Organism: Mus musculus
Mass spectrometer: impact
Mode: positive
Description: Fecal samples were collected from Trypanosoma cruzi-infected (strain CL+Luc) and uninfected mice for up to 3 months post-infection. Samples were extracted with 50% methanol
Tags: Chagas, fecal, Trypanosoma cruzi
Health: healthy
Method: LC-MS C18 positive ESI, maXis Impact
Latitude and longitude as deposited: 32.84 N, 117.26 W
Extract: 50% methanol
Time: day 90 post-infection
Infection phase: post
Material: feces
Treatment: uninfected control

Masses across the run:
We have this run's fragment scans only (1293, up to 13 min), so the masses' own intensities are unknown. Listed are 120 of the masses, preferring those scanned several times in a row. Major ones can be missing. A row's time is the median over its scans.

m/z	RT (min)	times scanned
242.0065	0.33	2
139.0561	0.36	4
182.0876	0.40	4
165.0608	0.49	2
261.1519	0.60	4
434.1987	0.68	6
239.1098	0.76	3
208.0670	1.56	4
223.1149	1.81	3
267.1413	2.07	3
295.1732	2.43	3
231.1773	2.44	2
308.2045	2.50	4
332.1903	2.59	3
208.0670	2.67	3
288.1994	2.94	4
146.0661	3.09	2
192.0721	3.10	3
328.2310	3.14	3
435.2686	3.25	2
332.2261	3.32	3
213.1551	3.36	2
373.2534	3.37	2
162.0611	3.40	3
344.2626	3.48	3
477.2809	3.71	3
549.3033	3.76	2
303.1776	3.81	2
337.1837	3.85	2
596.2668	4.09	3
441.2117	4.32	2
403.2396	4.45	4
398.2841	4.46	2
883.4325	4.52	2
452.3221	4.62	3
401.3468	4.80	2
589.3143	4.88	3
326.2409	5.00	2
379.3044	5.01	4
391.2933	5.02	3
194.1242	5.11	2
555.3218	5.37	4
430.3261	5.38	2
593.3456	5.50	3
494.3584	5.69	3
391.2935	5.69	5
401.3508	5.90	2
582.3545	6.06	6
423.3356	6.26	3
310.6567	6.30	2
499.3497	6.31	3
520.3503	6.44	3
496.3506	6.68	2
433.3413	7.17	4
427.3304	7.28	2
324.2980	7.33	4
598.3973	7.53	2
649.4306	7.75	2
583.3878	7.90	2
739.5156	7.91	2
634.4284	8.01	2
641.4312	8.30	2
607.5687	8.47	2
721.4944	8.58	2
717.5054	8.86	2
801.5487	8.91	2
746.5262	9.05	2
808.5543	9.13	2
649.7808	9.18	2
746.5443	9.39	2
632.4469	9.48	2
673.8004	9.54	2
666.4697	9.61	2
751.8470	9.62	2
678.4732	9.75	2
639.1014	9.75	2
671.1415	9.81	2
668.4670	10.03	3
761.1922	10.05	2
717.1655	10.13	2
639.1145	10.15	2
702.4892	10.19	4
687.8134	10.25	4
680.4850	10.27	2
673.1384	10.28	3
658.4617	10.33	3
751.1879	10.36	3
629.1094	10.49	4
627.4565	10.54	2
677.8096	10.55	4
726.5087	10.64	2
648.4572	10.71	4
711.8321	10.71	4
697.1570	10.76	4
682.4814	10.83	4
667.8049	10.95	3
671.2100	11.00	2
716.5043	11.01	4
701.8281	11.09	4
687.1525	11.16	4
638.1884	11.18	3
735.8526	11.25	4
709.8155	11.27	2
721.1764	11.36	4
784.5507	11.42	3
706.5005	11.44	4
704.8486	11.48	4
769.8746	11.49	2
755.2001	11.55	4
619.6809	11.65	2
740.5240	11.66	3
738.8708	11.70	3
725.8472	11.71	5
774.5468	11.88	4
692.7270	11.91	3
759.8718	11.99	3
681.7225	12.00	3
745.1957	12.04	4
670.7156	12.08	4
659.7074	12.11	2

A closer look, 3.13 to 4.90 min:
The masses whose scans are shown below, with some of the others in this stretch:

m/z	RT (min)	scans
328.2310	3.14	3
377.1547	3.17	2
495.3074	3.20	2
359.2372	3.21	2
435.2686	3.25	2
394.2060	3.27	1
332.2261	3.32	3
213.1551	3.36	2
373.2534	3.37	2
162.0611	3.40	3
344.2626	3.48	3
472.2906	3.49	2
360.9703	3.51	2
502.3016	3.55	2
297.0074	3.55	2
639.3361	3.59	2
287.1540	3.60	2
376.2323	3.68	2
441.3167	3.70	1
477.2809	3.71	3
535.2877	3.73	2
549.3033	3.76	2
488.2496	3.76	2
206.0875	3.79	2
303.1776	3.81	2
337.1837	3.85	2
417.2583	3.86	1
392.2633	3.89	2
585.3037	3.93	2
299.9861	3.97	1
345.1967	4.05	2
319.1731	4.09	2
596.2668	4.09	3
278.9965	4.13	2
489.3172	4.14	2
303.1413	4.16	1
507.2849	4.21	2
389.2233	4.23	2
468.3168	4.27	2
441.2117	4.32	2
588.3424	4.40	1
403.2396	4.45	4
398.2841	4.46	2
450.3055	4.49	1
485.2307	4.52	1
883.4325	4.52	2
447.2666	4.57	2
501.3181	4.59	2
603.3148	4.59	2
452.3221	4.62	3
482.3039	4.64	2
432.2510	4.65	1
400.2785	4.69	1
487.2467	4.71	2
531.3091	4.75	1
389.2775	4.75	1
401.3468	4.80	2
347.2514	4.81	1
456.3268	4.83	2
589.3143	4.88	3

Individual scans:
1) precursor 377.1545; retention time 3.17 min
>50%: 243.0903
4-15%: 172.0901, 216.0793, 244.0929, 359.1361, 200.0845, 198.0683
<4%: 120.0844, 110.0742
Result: Formula candidates: C19H25N2O4S+ 0.39. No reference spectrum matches.

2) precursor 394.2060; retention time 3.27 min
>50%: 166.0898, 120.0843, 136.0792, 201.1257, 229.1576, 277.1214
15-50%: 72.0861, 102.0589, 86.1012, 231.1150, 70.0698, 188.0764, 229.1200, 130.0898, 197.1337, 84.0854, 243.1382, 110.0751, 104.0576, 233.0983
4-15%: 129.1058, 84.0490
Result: No confident formula. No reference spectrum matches.

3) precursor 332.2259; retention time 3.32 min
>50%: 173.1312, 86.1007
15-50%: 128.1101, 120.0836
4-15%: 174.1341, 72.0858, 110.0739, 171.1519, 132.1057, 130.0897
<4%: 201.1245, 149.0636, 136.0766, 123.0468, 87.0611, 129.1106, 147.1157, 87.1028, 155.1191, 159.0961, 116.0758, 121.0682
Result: Tentative composition C20H30NO3+. The call may need more than this one scan.

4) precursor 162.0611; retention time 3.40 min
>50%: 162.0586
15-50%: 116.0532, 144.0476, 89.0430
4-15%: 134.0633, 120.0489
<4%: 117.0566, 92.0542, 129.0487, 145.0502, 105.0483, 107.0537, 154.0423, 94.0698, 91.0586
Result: Ion C6H12NO2S+, likely [M+H]+ of C6H11NO2S; structure open. Confidence 0.85.
Peak assignments:
m/z 89.0430 C4H9S+ (C2H3NO2 lost)
m/z 92.0542 C3H10NS+ (C3H2O2 lost)
m/z 116.0532 C5H10NS+ (CH2O2 lost)
m/z 120.0489 C4H10NOS+ (C2H2O lost)
m/z 134.0633 C5H12NOS+ (CO lost)
m/z 144.0476 C6H10NOS+ (H2O lost)
m/z 162.0586 C6H12NO2S+ precursor

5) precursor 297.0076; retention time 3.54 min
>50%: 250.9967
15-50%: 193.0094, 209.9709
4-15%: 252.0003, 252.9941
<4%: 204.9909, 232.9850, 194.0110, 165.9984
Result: Likely iron adduct ion: FeC8H17O6S+. Confidence 0.51.

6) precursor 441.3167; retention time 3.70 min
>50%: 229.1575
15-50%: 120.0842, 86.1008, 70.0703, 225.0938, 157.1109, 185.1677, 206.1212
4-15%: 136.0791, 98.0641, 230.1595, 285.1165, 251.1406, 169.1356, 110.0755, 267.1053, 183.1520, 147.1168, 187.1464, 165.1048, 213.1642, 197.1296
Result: Formula candidates: C24H45N2O3S+ 0.18. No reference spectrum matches.

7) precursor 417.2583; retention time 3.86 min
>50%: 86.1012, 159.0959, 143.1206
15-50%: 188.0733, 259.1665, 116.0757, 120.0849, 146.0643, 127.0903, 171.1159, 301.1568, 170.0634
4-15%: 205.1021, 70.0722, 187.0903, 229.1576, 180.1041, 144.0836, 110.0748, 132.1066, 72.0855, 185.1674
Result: No confident formula. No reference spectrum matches.

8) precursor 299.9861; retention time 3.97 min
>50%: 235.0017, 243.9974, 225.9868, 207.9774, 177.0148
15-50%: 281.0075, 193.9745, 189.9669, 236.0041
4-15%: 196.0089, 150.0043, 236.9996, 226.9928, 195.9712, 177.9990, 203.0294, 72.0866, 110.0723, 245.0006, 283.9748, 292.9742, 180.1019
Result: Reads as metal adduct ion. Confidence 0.70.

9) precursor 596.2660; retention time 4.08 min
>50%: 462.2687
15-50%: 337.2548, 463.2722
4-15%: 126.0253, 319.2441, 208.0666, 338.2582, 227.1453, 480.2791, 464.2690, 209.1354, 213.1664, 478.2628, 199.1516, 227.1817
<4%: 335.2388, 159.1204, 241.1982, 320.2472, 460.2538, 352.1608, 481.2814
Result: Tentatively 3-Sulfocholyltaurine, CC(CCC(=O)NCCS(=O)(=O)O)C1CCC2C3C(O)CC4CC(OS(=O)(=O)O)CCC4(C)C3CC(O)C12C or a related isomer (C26H45NO10S2, [M+H]+). Confidence 0.53. Likely class: Steroids and steroid derivatives.
Peak assignments:
m/z 199.1516 C12H23S+
m/z 208.0666 C7H14NO4S+
m/z 213.1664 C16H21+
m/z 227.1453 C16H19O+
m/z 227.1817 C17H23+
m/z 319.2441 C24H31+
Structure candidates for C26H45NO10S2 [M+H]+, most likely first:
40% 3-Sulfocholyltaurine, CC(CCC(=O)NCCS(=O)(=O)O)C1CCC2C3C(O)CC4CC(OS(=O)(=O)O)CCC4(C)C3CC(O)C12C
13% CC(CCC(=O)NCCS(=O)(=O)O)C1CCC2C3C(OS(=O)(=O)O)CC4CC(O)CCC4(C)C3CC(O)C12C
6% CC(CCC(=O)NCCS(=O)(=O)O)C1CCC2C3C(OS(=O)(=O)O)C(O)C4CC(O)CCC4(C)C3CCC12C
41% none of these

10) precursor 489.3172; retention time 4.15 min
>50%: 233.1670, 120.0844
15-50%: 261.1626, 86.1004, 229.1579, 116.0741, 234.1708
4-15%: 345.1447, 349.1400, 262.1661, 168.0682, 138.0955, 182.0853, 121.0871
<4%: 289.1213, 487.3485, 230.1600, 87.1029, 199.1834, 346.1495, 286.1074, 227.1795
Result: Formula candidates: C28H45N2O3S+ 0.09. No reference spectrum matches.

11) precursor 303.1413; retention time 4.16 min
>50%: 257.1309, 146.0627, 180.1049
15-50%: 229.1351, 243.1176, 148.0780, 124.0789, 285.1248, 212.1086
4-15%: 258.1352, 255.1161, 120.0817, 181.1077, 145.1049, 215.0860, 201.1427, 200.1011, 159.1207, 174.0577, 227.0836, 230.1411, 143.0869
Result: Tentative composition C13H23N2O4S+. A better scan would help confirm this.

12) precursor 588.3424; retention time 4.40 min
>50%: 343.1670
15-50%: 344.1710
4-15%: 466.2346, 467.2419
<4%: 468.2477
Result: Formula candidates: C29H50NO11+ 0.10. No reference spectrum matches.

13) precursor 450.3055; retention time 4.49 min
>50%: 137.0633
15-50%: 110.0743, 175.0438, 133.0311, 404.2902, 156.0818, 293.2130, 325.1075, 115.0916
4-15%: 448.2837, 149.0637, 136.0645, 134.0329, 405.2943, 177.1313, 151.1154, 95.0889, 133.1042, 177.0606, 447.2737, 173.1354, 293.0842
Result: No confident formula. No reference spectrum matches.

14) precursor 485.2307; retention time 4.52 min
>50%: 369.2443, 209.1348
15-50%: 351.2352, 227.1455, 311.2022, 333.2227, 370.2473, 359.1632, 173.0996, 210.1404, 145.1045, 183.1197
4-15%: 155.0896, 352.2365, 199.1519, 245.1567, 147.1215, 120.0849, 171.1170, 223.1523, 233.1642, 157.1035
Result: Tentative composition C24H38O8P+.

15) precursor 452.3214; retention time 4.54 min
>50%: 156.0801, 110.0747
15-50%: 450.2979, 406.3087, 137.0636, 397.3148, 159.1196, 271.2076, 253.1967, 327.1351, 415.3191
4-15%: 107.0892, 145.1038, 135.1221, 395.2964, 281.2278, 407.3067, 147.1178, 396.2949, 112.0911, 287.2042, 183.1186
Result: No confident formula. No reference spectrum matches.

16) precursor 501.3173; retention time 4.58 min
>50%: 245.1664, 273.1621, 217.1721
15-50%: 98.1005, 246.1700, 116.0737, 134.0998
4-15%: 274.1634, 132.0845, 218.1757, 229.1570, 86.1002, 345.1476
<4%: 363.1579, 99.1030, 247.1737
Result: Tentative composition C21H41N8O6+. The call may need more than this one scan. Confidence 0.73.
Peak assignments:
m/z 217.1721 C14H21N2+
m/z 229.1570 C11H21N2O3+
m/z 245.1664 C15H21N2O+

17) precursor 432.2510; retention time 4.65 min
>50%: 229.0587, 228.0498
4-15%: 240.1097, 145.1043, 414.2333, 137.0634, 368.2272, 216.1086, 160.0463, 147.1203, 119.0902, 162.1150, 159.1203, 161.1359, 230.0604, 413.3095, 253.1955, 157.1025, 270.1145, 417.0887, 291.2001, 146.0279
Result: No confident formula. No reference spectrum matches.

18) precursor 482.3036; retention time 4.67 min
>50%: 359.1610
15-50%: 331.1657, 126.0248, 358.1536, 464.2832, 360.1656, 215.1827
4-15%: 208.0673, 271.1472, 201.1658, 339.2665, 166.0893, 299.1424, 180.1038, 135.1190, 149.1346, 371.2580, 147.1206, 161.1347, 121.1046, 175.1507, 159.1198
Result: No confident formula. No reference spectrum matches.

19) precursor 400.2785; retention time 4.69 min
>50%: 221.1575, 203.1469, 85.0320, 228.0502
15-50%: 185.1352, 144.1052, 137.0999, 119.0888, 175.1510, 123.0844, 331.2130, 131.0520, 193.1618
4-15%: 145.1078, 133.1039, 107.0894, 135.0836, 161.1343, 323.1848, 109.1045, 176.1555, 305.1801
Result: No confident formula. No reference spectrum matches.

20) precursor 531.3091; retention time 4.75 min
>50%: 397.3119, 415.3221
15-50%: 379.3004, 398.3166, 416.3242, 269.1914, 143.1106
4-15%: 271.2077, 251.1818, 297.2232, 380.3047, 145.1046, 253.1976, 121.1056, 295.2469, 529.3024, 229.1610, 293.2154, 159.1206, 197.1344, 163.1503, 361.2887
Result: Tentative composition C27H48O8P+. A better scan would help confirm this. Some main peaks are unassigned, so the spectrum may be mixed.

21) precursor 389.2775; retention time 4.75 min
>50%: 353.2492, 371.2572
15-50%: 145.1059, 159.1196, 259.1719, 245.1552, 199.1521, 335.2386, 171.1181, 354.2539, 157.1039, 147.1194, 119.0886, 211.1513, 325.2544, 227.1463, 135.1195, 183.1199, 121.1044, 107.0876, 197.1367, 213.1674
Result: No confident formula. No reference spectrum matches.

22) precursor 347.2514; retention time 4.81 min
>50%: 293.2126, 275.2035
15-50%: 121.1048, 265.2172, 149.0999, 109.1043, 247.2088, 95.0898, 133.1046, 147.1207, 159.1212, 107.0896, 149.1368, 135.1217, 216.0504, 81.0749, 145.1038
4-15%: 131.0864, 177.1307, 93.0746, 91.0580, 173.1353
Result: No confident formula. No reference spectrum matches.

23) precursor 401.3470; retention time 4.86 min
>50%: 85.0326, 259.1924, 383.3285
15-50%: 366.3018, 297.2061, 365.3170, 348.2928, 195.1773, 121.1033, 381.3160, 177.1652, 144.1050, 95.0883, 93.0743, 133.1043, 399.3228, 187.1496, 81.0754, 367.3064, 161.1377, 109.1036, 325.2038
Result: No confident formula. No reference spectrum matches.

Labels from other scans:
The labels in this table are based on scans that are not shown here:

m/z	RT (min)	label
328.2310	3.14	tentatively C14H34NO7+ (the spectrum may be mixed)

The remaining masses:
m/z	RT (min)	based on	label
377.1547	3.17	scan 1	not assigned
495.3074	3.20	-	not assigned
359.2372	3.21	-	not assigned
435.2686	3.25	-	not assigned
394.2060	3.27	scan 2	not assigned
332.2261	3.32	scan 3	tentatively C20H30NO3+
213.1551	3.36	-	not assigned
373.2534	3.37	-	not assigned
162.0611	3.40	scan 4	probably C6H11NO2S [M+H]+
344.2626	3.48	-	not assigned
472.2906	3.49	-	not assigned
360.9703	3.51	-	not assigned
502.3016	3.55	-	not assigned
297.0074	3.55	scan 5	probably an iron adduct ion
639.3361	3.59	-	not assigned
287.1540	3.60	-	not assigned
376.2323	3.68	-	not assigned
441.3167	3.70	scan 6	not assigned
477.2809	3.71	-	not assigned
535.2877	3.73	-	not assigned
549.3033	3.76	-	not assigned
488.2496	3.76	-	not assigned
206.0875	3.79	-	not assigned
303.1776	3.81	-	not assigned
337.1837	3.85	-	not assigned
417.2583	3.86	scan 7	not assigned
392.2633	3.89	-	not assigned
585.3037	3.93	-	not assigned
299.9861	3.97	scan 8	probably a metal adduct ion
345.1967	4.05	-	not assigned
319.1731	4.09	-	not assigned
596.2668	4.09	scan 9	tentatively 3-Sulfocholyltaurine or an isomer, C26H45NO10S2 [M+H]+
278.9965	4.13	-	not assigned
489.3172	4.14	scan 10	not assigned
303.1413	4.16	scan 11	tentatively C13H23N2O4S+
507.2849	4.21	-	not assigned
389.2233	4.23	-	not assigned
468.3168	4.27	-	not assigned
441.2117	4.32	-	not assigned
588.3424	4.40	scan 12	not assigned
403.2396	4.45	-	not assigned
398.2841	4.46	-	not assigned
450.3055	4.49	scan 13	not assigned
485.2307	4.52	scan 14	tentatively C24H38O8P+
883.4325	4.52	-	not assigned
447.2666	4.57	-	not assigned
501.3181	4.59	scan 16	tentatively C21H41N8O6+
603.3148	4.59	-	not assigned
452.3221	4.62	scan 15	not assigned
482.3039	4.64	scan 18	not assigned
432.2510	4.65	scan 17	not assigned
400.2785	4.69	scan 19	not assigned
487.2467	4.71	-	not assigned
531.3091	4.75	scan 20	tentatively C27H48O8P+ (the spectrum may be mixed)
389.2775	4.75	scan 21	not assigned
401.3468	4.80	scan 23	not assigned
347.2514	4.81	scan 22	not assigned
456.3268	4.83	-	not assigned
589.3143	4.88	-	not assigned